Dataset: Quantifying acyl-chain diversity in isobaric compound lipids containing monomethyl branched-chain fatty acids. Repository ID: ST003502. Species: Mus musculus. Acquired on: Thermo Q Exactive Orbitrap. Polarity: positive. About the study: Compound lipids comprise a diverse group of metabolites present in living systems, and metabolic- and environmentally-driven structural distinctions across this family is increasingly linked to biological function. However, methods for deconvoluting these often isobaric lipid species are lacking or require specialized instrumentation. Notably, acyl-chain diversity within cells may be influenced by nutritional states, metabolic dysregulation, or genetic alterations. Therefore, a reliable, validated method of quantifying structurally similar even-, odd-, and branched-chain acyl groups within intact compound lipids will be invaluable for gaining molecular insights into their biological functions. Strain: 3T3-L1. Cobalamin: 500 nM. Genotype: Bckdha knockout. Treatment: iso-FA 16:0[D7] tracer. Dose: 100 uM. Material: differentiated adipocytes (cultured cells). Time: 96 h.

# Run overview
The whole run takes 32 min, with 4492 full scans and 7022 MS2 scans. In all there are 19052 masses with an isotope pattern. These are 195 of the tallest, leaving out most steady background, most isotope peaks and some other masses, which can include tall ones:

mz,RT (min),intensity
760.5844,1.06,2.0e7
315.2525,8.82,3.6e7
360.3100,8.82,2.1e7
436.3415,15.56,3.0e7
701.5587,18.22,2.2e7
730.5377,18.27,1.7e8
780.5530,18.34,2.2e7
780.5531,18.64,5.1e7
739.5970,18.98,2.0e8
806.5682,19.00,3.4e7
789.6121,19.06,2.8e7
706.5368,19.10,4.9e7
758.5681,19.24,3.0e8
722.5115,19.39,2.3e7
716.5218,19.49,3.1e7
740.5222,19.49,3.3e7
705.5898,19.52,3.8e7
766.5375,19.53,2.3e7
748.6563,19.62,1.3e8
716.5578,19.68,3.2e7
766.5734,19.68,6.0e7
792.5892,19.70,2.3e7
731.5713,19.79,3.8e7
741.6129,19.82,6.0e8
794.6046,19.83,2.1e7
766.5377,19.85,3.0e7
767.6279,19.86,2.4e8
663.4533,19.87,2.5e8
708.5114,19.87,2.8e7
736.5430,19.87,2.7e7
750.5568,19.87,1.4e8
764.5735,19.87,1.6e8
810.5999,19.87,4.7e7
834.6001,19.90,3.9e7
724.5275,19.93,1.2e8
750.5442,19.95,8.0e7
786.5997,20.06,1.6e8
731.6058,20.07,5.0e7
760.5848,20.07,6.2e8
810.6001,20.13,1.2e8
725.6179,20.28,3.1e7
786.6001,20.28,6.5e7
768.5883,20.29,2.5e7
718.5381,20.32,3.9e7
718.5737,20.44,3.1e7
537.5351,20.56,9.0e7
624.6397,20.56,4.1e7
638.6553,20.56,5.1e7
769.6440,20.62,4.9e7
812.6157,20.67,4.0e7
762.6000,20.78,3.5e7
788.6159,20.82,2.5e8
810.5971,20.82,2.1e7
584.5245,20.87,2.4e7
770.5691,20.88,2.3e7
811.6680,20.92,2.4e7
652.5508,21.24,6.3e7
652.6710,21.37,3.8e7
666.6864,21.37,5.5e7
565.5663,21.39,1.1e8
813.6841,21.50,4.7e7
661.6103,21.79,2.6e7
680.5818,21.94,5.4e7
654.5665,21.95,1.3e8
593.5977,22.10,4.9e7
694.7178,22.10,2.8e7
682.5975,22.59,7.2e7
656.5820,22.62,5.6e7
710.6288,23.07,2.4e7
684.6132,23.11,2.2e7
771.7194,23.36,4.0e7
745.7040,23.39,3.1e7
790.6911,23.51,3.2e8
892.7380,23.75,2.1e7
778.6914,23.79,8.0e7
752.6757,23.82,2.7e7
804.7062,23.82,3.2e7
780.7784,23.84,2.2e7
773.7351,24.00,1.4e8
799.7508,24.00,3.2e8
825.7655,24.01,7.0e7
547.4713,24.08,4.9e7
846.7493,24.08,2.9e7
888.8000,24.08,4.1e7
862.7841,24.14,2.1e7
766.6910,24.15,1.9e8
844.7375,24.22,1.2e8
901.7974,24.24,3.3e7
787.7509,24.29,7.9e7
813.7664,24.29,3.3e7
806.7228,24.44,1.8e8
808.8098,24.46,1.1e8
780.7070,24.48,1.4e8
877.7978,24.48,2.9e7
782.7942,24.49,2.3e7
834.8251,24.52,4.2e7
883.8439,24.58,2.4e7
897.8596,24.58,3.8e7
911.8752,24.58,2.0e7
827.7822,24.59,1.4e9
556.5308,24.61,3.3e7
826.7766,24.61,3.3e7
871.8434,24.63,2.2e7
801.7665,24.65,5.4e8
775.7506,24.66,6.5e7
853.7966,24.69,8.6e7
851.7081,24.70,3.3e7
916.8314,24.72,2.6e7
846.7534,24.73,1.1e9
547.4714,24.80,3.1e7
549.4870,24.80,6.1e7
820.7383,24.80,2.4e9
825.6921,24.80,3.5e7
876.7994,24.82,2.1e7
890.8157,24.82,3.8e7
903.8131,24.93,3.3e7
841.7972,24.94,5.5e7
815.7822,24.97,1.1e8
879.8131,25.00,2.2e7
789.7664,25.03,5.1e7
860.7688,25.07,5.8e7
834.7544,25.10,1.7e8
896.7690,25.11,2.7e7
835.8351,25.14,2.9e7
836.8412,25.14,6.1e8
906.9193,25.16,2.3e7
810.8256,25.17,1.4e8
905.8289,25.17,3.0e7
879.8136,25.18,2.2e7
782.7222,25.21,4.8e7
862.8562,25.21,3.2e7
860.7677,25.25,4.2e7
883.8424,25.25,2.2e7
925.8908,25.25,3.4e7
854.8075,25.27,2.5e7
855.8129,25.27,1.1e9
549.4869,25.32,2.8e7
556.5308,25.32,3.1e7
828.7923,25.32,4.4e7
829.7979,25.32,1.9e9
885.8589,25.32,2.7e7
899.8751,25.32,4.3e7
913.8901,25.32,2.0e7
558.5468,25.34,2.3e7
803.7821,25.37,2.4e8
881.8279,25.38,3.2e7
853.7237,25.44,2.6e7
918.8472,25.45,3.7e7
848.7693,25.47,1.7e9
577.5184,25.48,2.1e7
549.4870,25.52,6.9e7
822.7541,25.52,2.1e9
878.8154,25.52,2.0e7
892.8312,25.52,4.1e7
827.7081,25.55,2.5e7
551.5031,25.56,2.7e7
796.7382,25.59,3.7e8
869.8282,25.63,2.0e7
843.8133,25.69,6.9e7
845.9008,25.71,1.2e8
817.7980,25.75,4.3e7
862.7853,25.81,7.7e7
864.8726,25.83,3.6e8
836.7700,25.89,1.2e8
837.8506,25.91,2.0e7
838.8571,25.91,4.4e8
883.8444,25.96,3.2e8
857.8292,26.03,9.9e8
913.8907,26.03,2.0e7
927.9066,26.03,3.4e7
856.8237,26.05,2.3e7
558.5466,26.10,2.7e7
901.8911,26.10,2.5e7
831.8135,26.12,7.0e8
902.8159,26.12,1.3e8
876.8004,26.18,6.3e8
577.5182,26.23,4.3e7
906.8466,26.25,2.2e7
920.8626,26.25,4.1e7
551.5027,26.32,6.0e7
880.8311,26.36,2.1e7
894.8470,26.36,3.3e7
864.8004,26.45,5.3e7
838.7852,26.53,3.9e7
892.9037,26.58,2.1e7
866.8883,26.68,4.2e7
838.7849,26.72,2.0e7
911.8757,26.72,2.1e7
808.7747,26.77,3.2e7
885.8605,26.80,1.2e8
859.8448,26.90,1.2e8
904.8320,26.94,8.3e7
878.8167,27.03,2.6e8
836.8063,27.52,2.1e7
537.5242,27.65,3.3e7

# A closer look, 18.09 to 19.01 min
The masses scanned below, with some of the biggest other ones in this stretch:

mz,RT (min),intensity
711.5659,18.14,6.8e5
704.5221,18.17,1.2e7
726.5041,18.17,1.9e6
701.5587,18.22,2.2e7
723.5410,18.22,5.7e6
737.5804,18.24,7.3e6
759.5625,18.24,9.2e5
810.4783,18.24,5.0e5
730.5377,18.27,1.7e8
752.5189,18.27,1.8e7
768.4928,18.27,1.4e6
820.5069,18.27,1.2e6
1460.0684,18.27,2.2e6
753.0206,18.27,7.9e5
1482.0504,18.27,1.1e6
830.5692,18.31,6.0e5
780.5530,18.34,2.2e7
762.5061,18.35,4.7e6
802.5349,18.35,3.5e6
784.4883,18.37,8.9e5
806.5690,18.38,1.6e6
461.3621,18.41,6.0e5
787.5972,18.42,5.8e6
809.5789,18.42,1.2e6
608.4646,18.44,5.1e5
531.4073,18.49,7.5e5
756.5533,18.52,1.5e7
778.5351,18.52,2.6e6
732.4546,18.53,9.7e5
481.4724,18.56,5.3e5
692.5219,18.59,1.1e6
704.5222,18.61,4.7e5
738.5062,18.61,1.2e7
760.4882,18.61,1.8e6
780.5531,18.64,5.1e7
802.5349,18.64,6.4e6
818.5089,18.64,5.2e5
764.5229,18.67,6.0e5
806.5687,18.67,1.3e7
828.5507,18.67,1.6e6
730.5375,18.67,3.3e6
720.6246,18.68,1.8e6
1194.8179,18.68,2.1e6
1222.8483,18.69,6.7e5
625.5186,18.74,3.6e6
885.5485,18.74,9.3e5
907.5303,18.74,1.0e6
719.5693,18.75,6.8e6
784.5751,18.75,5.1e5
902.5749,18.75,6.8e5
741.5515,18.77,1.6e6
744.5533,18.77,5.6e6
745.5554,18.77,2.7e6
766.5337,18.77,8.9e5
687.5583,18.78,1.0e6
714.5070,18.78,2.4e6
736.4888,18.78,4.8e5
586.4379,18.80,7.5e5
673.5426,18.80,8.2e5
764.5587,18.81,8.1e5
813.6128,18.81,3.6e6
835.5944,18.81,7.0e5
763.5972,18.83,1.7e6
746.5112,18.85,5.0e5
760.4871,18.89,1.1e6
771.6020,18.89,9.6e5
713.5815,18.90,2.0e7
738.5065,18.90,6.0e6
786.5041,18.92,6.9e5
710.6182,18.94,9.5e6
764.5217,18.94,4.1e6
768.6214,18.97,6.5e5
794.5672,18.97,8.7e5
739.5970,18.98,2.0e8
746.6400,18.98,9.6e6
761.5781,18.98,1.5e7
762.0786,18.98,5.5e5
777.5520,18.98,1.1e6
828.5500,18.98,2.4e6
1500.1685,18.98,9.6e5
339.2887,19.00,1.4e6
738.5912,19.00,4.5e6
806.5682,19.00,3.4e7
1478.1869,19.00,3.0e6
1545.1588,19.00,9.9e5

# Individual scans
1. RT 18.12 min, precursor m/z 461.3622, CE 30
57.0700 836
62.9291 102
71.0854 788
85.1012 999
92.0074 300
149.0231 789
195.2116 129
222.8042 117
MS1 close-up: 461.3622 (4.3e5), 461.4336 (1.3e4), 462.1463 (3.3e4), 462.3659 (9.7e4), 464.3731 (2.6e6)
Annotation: [M+H]+ of C29H48O4; a weak lead is CC(C)CCCCCCCCOC(=O)c1ccccc1C(=O)OCCCCCCCC(C)C or something close to it. Class: Benzene and substituted derivatives.
Chance of each structure for C29H48O4 [M+H]+:
  16% CC(C)CCCCCCCCOC(=O)c1ccccc1C(=O)OCCCCCCCC(C)C
  8% 1-O-decyl 2-O-undecyl benzene-1,2-dicarboxylate, CCCCCCCCCCCOC(=O)c1ccccc1C(=O)OCCCCCCCCCC
  5% CC(C)CCCCCCCCCCOC(=O)c1ccccc1C(=O)OCCCCCC(C)C
  4% 1-O-decyl 2-O-(9-methyldecyl) benzene-1,2-dicarboxylate, CCCCCCCCCCOC(=O)c1ccccc1C(=O)OCCCCCCCCC(C)C
  3% 2-O-(8-methylnonyl) 1-O-undecyl benzene-1,2-dicarboxylate, CCCCCCCCCCCOC(=O)c1ccccc1C(=O)OCCCCCCCC(C)C
  64% other

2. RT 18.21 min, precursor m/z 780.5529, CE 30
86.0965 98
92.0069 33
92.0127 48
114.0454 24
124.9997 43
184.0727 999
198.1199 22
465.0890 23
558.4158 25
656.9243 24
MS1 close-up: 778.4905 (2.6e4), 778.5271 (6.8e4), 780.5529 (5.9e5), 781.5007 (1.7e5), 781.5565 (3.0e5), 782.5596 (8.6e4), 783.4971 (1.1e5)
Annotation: Fragments are those of a phosphatidylcholine. Mass fits PC 36:5, C44H78NO8P, as [M+H]+.

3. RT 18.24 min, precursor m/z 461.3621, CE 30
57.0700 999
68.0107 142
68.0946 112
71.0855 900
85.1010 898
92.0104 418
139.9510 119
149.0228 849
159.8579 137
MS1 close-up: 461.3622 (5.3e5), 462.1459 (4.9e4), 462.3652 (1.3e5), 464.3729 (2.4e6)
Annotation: Fragments: 85.1010 C6H13+, 71.0855 C5H11+, 57.0700 C4H9+. [M+H]+ of C29H48O4; a weak lead is CC(C)CCCCCCCCOC(=O)c1ccccc1C(=O)OCCCCCCCC(C)C or something close to it. Class: Benzene and substituted derivatives.
Chance of each structure for C29H48O4 [M+H]+:
  16% CC(C)CCCCCCCCOC(=O)c1ccccc1C(=O)OCCCCCCCC(C)C
  8% 1-O-decyl 2-O-undecyl benzene-1,2-dicarboxylate, CCCCCCCCCCCOC(=O)c1ccccc1C(=O)OCCCCCCCCCC
  5% CC(C)CCCCCCCCCCOC(=O)c1ccccc1C(=O)OCCCCCC(C)C
  4% 1-O-decyl 2-O-(9-methyldecyl) benzene-1,2-dicarboxylate, CCCCCCCCCCOC(=O)c1ccccc1C(=O)OCCCCCCCCC(C)C
  3% 2-O-(8-methylnonyl) 1-O-undecyl benzene-1,2-dicarboxylate, CCCCCCCCCCCOC(=O)c1ccccc1C(=O)OCCCCCCCC(C)C
  64% other

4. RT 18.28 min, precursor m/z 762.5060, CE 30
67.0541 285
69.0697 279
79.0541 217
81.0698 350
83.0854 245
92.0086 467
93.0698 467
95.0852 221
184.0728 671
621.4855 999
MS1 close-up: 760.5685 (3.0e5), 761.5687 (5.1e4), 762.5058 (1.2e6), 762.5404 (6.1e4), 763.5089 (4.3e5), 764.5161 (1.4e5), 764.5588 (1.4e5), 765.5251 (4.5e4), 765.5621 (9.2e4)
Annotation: Ion formula C43H73NO8P+; adduct and structure open. Class: Glycerophospholipids.

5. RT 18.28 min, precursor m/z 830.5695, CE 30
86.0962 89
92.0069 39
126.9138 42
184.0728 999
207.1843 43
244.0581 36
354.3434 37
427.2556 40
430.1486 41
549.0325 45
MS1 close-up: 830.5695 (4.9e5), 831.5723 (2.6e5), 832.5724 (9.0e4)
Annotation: Fragment formulas: 184.0728 C5H15NO4P+, 86.0962 C5H12N+. PC 40:8, C48H80NO8P, [M+H]+; phosphatidylcholine by its class-specific fragments. Sum composition; the individual chains are not resolved.

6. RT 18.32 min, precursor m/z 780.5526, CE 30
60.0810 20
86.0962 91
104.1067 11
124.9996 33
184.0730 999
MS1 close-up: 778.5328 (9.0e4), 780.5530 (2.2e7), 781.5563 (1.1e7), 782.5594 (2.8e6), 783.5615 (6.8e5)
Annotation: Assigned ions: 184.0730 C5H15NO4P+, 86.0962 C5H12N+. Fragments are those of a phosphatidylcholine. Mass fits PC 36:5, C44H78NO8P, as [M+H]+.

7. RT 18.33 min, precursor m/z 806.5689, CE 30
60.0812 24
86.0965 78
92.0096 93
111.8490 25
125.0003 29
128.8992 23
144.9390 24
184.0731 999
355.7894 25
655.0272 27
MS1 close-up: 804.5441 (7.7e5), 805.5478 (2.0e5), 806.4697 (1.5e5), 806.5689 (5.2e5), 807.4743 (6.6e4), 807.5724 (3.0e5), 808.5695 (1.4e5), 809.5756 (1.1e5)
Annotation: Assigned product ions: 184.0731 C5H15NO4P+, 86.0965 C5H12N+. phosphatidylcholine; PC 38:6; C46H80NO8P; [M+H]+.

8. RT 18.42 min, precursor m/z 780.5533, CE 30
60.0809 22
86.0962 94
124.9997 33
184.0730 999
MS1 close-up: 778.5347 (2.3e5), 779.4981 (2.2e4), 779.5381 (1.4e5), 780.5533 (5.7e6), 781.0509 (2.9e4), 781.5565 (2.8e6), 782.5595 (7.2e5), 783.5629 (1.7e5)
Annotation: Fragments: 184.0730 C5H15NO4P+, 86.0962 C5H12N+. Ion C44H79NO8P+, likely [M+H]+ of C44H78NO8P; structure open. Class: Glycerophospholipids.

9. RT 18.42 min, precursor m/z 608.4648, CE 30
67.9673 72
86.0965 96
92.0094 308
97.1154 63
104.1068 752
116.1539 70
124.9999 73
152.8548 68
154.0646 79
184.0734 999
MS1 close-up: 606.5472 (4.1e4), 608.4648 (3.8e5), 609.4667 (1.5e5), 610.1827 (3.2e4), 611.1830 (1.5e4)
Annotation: Assigned ions: 184.0734 C5H15NO4P+, 104.1068 C5H14NO+. Level 3: LPC 24:0 | C32H66NO7P | [M+H]+.

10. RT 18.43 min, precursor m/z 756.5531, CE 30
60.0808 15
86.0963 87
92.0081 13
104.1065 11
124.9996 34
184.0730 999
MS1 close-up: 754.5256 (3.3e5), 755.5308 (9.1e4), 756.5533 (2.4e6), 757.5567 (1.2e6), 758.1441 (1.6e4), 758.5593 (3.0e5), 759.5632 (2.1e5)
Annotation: Fragment formulas: 184.0730 C5H15NO4P+, 86.0963 C5H12N+. Lipid: PC 34:3 (C42H78NO8P, [M+H]+).

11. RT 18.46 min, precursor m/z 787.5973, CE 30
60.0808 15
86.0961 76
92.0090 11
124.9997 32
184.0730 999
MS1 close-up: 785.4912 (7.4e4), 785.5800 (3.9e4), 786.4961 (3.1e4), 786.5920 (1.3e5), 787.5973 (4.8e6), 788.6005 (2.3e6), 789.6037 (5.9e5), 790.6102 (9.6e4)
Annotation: Ion C43H84N2O8P+, likely [M+NH4]+ of C43H80NO8P; structure open. A better scan would help confirm this.

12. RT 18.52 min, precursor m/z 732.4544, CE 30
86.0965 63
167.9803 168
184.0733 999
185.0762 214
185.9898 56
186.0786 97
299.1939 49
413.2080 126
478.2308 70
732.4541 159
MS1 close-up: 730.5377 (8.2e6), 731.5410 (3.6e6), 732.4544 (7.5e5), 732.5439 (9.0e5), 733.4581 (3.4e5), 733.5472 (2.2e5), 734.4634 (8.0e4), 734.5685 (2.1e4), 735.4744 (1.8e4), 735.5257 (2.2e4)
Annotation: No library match. Tentative formulas, best first: C41H63N3NaO7+ 0.25. Small ions: 86.0965 C5H12N+. The spectrum may be mixed.

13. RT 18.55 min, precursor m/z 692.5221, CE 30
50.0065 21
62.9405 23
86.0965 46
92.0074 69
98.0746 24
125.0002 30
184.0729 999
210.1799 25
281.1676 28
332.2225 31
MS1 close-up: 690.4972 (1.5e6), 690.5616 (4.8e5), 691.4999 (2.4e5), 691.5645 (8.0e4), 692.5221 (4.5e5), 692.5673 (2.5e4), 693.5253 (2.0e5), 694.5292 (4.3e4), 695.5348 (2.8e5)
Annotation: Peaks explained: 184.0729 C5H15NO4P+, 86.0965 C5H12N+. phosphatidylcholine; PC 29:0; C37H74NO8P; [M+H]+.

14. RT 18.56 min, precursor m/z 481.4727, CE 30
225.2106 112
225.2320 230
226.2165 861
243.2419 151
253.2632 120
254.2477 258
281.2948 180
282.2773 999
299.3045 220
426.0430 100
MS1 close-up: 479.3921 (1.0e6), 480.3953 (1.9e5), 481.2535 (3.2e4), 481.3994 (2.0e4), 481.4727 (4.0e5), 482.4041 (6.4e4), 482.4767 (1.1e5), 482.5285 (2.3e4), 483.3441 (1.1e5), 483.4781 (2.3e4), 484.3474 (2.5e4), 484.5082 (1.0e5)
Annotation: Assigned ions: 299.3045 C18H39N2O+, 254.2477 C16H32NO+, 226.2165 C14H28NO+, 225.2320 C14H29N2+. Ion C30H61N2O2+, likely [M+H]+ of C30H60N2O2; structure open.
Chance of each structure for C30H60N2O2 [M+H]+:
  18% CCCCCCCCCCCCCCCC(=O)NCCNC(=O)CCCCCCCCCCC (in silico)
  82% other

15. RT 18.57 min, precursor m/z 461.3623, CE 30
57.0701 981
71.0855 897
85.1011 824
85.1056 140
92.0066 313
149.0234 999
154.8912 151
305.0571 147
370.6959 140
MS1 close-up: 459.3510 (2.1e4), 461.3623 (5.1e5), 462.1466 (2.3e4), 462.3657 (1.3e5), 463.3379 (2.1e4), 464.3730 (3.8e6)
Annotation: Ion formula C29H49O4+; adduct and structure open. Class: Benzene and substituted derivatives.

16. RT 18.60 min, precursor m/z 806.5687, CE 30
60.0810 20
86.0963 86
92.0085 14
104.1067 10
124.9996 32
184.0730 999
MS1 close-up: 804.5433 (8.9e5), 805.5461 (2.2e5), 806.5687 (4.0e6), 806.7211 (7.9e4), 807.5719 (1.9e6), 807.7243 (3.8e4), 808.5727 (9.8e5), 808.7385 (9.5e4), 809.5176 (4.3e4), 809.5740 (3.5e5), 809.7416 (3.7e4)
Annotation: Assigned product ions: 184.0730 C5H15NO4P+, 86.0963 C5H12N+. PC 38:6, C46H80NO8P, [M+H]+; phosphatidylcholine by its class-specific fragments.

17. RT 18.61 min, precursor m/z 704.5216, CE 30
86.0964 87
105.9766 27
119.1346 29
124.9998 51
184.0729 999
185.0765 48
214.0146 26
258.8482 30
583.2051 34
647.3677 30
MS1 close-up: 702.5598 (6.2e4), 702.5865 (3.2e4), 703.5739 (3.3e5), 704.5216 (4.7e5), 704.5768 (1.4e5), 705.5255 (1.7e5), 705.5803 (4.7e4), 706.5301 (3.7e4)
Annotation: Lipid: PC 30:1 (C38H74NO8P, [M+H]+).

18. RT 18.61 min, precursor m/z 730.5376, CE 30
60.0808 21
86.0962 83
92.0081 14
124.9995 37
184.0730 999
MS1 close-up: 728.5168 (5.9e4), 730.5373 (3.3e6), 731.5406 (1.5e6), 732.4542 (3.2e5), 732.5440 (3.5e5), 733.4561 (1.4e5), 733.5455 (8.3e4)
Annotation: Assigned product ions: 184.0730 C5H15NO4P+, 86.0962 C5H12N+. Level 3: PC 32:2 | C40H76NO8P | [M+H]+.

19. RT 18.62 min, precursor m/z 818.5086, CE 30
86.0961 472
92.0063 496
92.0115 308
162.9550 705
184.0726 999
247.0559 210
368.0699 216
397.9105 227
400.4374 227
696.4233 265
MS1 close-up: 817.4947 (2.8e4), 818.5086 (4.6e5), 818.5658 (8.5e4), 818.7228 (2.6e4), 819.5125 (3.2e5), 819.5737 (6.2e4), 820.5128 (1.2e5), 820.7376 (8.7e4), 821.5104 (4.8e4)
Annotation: Likely the lipid PC 36:5 (C44H78NO8P, [M+K]+). This ion alone may not settle the call.

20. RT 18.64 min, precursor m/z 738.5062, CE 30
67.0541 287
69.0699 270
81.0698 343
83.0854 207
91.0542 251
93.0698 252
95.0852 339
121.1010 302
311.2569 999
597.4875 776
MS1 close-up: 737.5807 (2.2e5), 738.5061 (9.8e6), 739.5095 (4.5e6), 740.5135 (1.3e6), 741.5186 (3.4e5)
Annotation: Assigned product ions: 597.4875 C39H65O4+, 311.2569 C19H35O3+, 121.1010 C9H13+, 95.0852 C7H11+, 81.0698 C6H9+, 67.0541 C5H7+. Ion formula C41H73NO8P+; adduct and structure open. Class: Glycerophospholipids.

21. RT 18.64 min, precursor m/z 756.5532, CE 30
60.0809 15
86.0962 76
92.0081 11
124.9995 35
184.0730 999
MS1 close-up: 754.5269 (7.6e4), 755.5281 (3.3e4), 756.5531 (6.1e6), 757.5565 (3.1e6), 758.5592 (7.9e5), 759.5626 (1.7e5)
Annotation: PC 34:3, C42H78NO8P, [M+H]+; phosphatidylcholine by its class-specific fragments.

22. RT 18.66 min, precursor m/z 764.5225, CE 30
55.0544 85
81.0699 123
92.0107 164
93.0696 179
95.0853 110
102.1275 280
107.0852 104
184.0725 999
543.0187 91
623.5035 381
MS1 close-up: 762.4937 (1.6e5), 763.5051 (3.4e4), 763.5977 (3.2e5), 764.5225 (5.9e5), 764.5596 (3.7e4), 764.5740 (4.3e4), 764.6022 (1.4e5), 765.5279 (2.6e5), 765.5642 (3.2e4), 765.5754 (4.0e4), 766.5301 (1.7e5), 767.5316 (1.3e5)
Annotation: Peaks explained: 623.5035 C41H67O4+, 184.0725 C5H15NO4P+, 102.1275 C6H16N+, 93.0696 C7H9+. Ion formula C43H75NO8P+; adduct and structure open. Class: Glycerophospholipids.

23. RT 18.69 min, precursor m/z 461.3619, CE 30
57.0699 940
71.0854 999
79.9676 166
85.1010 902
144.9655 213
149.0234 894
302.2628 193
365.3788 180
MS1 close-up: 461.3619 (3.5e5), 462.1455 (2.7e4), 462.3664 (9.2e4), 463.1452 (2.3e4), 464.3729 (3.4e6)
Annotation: Ion formula C29H49O4+; adduct and structure open. Class: Benzene and substituted derivatives.

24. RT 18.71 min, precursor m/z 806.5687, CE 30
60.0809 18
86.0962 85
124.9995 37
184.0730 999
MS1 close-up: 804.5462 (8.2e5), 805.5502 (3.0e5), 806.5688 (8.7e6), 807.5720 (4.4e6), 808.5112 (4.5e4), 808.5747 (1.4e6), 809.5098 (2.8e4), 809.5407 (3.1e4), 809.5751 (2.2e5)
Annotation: Peaks explained: 184.0730 C5H15NO4P+, 86.0962 C5H12N+. [M+H]+ of PC 38:6, C46H80NO8P.

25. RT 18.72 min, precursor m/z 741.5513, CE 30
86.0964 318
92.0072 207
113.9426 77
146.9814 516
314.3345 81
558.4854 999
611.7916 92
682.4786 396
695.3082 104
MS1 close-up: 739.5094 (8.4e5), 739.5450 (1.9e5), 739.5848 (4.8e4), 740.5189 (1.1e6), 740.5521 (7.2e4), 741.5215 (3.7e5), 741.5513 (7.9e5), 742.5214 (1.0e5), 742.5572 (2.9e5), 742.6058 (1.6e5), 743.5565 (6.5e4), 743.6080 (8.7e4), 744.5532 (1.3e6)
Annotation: Assigned ions: 682.4786 C36H70NNaO7P+, 146.9814 C2H5NaO4P+, 86.0964 C5H12N+. Ion C39H79N2NaO7P+, likely [M+Na]+ of C39H79N2O7P; structure open. Class: Sphingolipids.

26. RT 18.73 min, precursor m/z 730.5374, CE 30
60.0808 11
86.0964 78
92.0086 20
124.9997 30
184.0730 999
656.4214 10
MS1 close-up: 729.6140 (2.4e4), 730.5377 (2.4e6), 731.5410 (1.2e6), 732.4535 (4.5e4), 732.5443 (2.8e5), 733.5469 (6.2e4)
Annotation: Fragments: 184.0730 C5H15NO4P+, 86.0964 C5H12N+. Fragments are those of a phosphatidylcholine. Mass fits PC 32:2, C40H76NO8P, as [M+H]+.

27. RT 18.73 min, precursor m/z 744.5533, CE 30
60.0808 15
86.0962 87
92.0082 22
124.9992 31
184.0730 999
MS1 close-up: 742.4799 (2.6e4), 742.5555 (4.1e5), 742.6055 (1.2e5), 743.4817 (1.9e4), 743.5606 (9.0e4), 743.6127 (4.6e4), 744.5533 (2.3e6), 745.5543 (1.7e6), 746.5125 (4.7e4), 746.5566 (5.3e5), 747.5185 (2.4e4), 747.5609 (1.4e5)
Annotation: Ion formula C41H79NO8P+; adduct and structure open. Class: Glycerophospholipids.

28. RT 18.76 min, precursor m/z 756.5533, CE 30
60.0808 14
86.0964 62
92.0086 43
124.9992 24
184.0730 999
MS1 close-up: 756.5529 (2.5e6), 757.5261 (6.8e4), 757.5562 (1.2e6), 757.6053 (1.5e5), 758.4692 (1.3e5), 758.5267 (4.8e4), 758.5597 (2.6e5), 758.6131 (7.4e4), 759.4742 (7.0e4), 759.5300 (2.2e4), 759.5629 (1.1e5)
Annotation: Fragment formulas: 184.0730 C5H15NO4P+, 86.0964 C5H12N+. Lipid: PC 34:3 (C42H78NO8P, [M+H]+).

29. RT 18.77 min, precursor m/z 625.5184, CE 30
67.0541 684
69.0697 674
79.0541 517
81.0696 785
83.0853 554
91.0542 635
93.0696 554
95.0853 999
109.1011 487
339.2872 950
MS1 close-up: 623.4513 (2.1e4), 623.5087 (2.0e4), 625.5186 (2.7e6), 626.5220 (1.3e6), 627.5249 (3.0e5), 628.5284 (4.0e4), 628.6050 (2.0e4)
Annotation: Assigned product ions: 95.0853 C7H11+, 81.0696 C6H9+. Ion C41H69O4+, likely [M+H-H2O]+ of C41H70O5; structure open. Class: Glycerolipids.

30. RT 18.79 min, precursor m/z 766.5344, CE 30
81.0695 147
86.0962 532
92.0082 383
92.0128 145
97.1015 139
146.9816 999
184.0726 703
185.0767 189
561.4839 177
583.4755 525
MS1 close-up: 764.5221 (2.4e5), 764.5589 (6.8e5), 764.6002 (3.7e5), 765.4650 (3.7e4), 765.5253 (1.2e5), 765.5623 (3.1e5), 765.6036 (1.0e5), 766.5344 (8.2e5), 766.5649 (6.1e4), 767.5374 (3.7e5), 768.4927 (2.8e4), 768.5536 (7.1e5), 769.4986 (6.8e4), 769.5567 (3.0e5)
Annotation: Tentative composition C41H78NNaO8P+.

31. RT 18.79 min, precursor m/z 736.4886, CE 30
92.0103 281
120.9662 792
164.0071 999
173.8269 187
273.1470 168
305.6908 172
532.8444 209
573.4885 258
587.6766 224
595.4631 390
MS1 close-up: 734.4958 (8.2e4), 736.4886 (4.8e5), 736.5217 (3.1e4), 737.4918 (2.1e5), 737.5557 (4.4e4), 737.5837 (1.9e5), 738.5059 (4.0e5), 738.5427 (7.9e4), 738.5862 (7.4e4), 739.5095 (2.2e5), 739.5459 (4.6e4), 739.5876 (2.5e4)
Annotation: Ion C39H72NNaO8P+, likely [M+Na]+ of C39H72NO8P; structure open. Class: Glycerophospholipids.

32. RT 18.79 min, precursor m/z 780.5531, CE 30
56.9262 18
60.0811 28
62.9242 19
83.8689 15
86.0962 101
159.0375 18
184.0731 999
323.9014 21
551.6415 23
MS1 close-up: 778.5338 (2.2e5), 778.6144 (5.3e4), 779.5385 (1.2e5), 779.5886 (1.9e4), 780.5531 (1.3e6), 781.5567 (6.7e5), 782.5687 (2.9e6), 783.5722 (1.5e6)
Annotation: Appears at about the same time as scan 19, and together they fit one molecule, C44H78NO8P, as [M+K]+ there and [M+H]+ here. Fragment formulas: 184.0731 C5H15NO4P+, 86.0962 C5H12N+. PC 36:5, C44H78NO8P, [M+H]+; phosphatidylcholine by its class-specific fragments.

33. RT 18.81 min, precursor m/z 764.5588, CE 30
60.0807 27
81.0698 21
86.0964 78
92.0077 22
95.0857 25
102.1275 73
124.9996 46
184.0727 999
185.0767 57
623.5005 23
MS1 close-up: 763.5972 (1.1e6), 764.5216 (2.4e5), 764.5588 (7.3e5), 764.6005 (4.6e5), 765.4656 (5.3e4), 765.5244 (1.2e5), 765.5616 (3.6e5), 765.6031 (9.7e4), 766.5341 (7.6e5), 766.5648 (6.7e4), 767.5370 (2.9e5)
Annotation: Fragments: 184.0727 C5H15NO4P+, 124.9996 C2H6O4P+, 102.1275 C6H16N+, 86.0964 C5H12N+. [M+H]+ of PC O-36:6, C44H78NO7P (rule-based lipid annotation).

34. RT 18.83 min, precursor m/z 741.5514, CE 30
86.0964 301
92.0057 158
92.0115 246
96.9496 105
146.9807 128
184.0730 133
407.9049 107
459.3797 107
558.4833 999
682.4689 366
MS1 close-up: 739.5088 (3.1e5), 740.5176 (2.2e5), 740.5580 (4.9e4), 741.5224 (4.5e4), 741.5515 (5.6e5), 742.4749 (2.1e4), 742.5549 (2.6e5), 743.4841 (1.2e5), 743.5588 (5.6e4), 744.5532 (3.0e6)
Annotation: Ion C39H79N2NaO7P+, likely [M+Na]+ of C39H79N2O7P; structure open. Class: Sphingolipids.

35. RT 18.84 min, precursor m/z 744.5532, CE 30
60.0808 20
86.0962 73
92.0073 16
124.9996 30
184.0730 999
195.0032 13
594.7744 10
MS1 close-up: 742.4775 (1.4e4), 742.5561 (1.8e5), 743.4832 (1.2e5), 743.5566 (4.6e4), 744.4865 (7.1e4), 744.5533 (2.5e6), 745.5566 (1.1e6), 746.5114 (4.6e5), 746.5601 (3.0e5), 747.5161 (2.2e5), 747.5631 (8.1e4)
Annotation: Fragment formulas: 184.0730 C5H15NO4P+, 86.0962 C5H12N+. Ion formula C41H79NO8P+; adduct and structure open. Class: Glycerophospholipids.

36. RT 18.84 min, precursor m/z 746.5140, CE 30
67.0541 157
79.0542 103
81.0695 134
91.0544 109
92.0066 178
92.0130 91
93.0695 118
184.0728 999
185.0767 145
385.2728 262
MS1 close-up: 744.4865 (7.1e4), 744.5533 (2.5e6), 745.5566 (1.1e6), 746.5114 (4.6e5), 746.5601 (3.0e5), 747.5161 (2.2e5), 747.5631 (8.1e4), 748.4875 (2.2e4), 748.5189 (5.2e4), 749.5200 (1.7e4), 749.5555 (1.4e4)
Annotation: Fragments: 385.2728 C25H37O3+, 184.0728 C5H15NO4P+. The ion is best explained as C43H73NO7P+.

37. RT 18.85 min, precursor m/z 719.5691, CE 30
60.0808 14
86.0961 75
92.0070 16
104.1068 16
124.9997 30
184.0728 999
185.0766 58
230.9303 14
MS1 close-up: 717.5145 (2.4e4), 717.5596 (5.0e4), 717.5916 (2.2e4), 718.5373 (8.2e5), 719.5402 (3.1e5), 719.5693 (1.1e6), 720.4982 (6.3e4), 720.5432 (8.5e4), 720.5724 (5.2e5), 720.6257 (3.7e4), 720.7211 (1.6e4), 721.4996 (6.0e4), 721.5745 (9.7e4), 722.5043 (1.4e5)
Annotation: Comes out with scan 25, and together they fit one molecule, C39H79N2O7P, as [M+Na]+ there and [M+H]+ here. That would make the ion C39H80N2O7P+.

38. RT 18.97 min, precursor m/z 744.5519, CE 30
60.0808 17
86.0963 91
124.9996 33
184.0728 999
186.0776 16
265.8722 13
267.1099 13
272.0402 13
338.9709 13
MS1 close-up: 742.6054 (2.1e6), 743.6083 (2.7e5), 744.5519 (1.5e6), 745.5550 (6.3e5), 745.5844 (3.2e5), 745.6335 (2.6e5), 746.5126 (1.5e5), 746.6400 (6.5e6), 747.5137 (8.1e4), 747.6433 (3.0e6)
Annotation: Ion formula C41H79NO8P+; adduct and structure open. Class: Glycerophospholipids.

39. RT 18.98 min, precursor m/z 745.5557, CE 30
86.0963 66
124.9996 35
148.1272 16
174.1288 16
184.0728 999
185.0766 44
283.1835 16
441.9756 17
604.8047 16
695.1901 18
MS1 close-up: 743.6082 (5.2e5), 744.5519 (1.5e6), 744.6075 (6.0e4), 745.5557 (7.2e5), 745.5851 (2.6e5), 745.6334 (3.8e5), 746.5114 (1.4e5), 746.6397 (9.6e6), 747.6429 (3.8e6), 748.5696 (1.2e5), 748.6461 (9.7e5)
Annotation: Tentative composition C41H79NO8P+.

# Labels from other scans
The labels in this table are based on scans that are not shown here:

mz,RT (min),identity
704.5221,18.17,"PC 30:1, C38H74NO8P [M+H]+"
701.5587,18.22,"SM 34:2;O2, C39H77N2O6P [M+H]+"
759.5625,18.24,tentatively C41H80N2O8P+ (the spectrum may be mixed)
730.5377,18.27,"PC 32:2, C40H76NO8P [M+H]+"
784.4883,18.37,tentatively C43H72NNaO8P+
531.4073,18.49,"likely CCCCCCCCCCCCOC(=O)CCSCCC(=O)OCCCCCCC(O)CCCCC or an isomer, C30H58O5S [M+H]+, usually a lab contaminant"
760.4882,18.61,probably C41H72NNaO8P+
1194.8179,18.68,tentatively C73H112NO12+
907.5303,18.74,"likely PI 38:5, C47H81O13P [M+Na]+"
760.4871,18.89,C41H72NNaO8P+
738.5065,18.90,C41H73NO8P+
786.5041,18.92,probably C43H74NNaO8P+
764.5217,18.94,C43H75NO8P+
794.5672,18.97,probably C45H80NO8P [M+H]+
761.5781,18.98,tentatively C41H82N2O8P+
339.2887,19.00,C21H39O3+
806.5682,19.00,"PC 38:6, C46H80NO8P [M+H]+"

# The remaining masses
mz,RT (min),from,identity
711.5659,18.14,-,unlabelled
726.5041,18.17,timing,probably [M+Na]+ of the molecule that gives 704.5221 (PC 30:1)
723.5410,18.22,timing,probably [M+Na]+ of the molecule that gives 701.5587 (SM 34:2;O2)
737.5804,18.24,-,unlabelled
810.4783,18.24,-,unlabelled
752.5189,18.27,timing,probably [M+Na]+ of the molecule that gives 730.5377 (PC 32:2)
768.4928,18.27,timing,probably [M+K]+ of the molecule that gives 730.5377 (PC 32:2)
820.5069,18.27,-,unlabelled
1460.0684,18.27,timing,probably [2M+H]+ of the molecule that gives 730.5377 (PC 32:2)
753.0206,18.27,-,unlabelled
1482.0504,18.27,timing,probably [2M+Na]+ of the molecule that gives 730.5377 (PC 32:2)
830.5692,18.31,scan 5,"PC 40:8, C48H80NO8P [M+H]+"
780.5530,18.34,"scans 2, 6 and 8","PC 36:5, C44H78NO8P [M+H]+"
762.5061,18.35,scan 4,C43H73NO8P+
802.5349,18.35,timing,probably [M+Na]+ of the molecule that gives 780.5530 (PC 36:5)
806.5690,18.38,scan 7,"PC 38:6, C46H80NO8P [M+H]+"
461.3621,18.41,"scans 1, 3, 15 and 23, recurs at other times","tentatively CC(C)CCCCCCCCOC(=O)c1ccccc1C(=O)OCCCCCCCC(C)C or an isomer, C29H48O4 [M+H]+, usually a lab contaminant (perhaps background, or a peak's tail)"
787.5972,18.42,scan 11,probably C43H80NO8P [M+NH4]+
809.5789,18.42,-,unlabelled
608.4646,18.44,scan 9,"LPC 24:0, C32H66NO7P [M+H]+"
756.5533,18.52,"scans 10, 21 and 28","PC 34:3, C42H78NO8P [M+H]+"
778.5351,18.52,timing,probably [M+Na]+ of the molecule that gives 756.5533 (PC 34:3)
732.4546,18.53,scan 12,unlabelled
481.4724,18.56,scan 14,probably C30H60N2O2 [M+H]+
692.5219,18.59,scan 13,"PC 29:0, C37H74NO8P [M+H]+"
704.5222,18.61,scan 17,"PC 30:1, C38H74NO8P [M+H]+"
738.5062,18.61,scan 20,C41H73NO8P+
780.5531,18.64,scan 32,"PC 36:5, C44H78NO8P [M+H]+"
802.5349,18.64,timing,probably [M+Na]+ of the molecule that gives 780.5531 (PC 36:5)
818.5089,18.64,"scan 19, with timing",probably [M+K]+ of the molecule that gives 780.5531 (PC 36:5)
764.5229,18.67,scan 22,C43H75NO8P+
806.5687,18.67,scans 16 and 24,"PC 38:6, C46H80NO8P [M+H]+"
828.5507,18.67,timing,probably [M+Na]+ of the molecule that gives 806.5687 (PC 38:6)
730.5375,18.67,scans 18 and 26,"PC 32:2, C40H76NO8P [M+H]+"
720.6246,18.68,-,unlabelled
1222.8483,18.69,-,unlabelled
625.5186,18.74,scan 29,probably C41H70O5 [M+H-H2O]+
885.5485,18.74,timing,probably [M+H]+ of the molecule that gives 907.5303 (likely PI 38:5)
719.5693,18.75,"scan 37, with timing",probably [M+H]+ of the molecule that gives 741.5515 (C39H79N2O7P)
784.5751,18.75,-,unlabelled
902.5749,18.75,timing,probably [M+NH4]+ of the molecule that gives 907.5303 (likely PI 38:5)
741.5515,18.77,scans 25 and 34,probably C39H79N2O7P [M+Na]+
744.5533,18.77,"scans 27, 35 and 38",C41H79NO8P+
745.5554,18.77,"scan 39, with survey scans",probably an isotope peak of 744.5533
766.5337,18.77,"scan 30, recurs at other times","tentatively C41H78NNaO8P+ (perhaps background, or a peak's tail)"
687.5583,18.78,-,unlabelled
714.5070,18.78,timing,probably [M+H]+ of the molecule that gives 736.4888 (C39H72NO8P)
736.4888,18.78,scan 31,probably C39H72NO8P [M+Na]+
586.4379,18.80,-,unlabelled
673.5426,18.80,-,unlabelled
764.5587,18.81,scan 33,"PC O-36:6, C44H78NO7P [M+H]+"
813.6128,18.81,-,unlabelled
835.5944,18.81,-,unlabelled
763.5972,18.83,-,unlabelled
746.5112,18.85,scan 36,C43H73NO7P+
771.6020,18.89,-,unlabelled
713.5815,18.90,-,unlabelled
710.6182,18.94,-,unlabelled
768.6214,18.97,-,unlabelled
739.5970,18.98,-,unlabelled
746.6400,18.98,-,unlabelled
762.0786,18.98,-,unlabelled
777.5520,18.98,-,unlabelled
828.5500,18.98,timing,probably [M+Na]+ of the molecule that gives 806.5682 (PC 38:6)
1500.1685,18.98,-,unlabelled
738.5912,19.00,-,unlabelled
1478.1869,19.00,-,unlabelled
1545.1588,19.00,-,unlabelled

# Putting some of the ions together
- At 18.17 min, 2 masses probably come from one molecule, PC 30:1 (C38H74NO8P): 704.5221 [M+H]+ and 726.5041 [M+Na]+.
- At 18.22 min, 2 masses probably come from one molecule, SM 34:2;O2 (C39H77N2O6P): 701.5587 [M+H]+ and 723.5410 [M+Na]+.
- At 18.27 min, 5 masses probably come from one molecule, PC 32:2 (C40H76NO8P): 730.5377 [M+H]+, 752.5189 [M+Na]+, 768.4928 [M+K]+, 1460.0684 [2M+H]+ and 1482.0504 [2M+Na]+.
- At 18.34 min, 2 masses probably come from one molecule, PC 36:5 (C44H78NO8P): 780.5530 [M+H]+ and 802.5349 [M+Na]+.
- At 18.52 min, 2 masses probably come from one molecule, PC 34:3 (C42H78NO8P): 756.5533 [M+H]+ and 778.5351 [M+Na]+.
- At 18.64 min, 3 masses probably come from one molecule, PC 36:5 (C44H78NO8P): 780.5531 [M+H]+, 802.5349 [M+Na]+ and 818.5089 [M+K]+.
- At 18.67 min, 2 masses probably come from one molecule, PC 38:6 (C46H80NO8P): 806.5687 [M+H]+ and 828.5507 [M+Na]+.
- At 18.74 min, 3 masses probably come from one molecule, likely PI 38:5 (C47H81O13P): 907.5303 [M+Na]+, 885.5485 [M+H]+ and 902.5749 [M+NH4]+.
- At 18.77 min, 2 masses probably come from one molecule, C39H79N2O7P: 741.5515 [M+Na]+ and 719.5693 [M+H]+.
- At 18.78 min, 2 masses probably come from one molecule, C39H72NO8P: 736.4888 [M+Na]+ and 714.5070 [M+H]+.
- At 19.00 min, 2 masses probably come from one molecule, PC 38:6 (C46H80NO8P): 806.5682 [M+H]+ and 828.5500 [M+Na]+.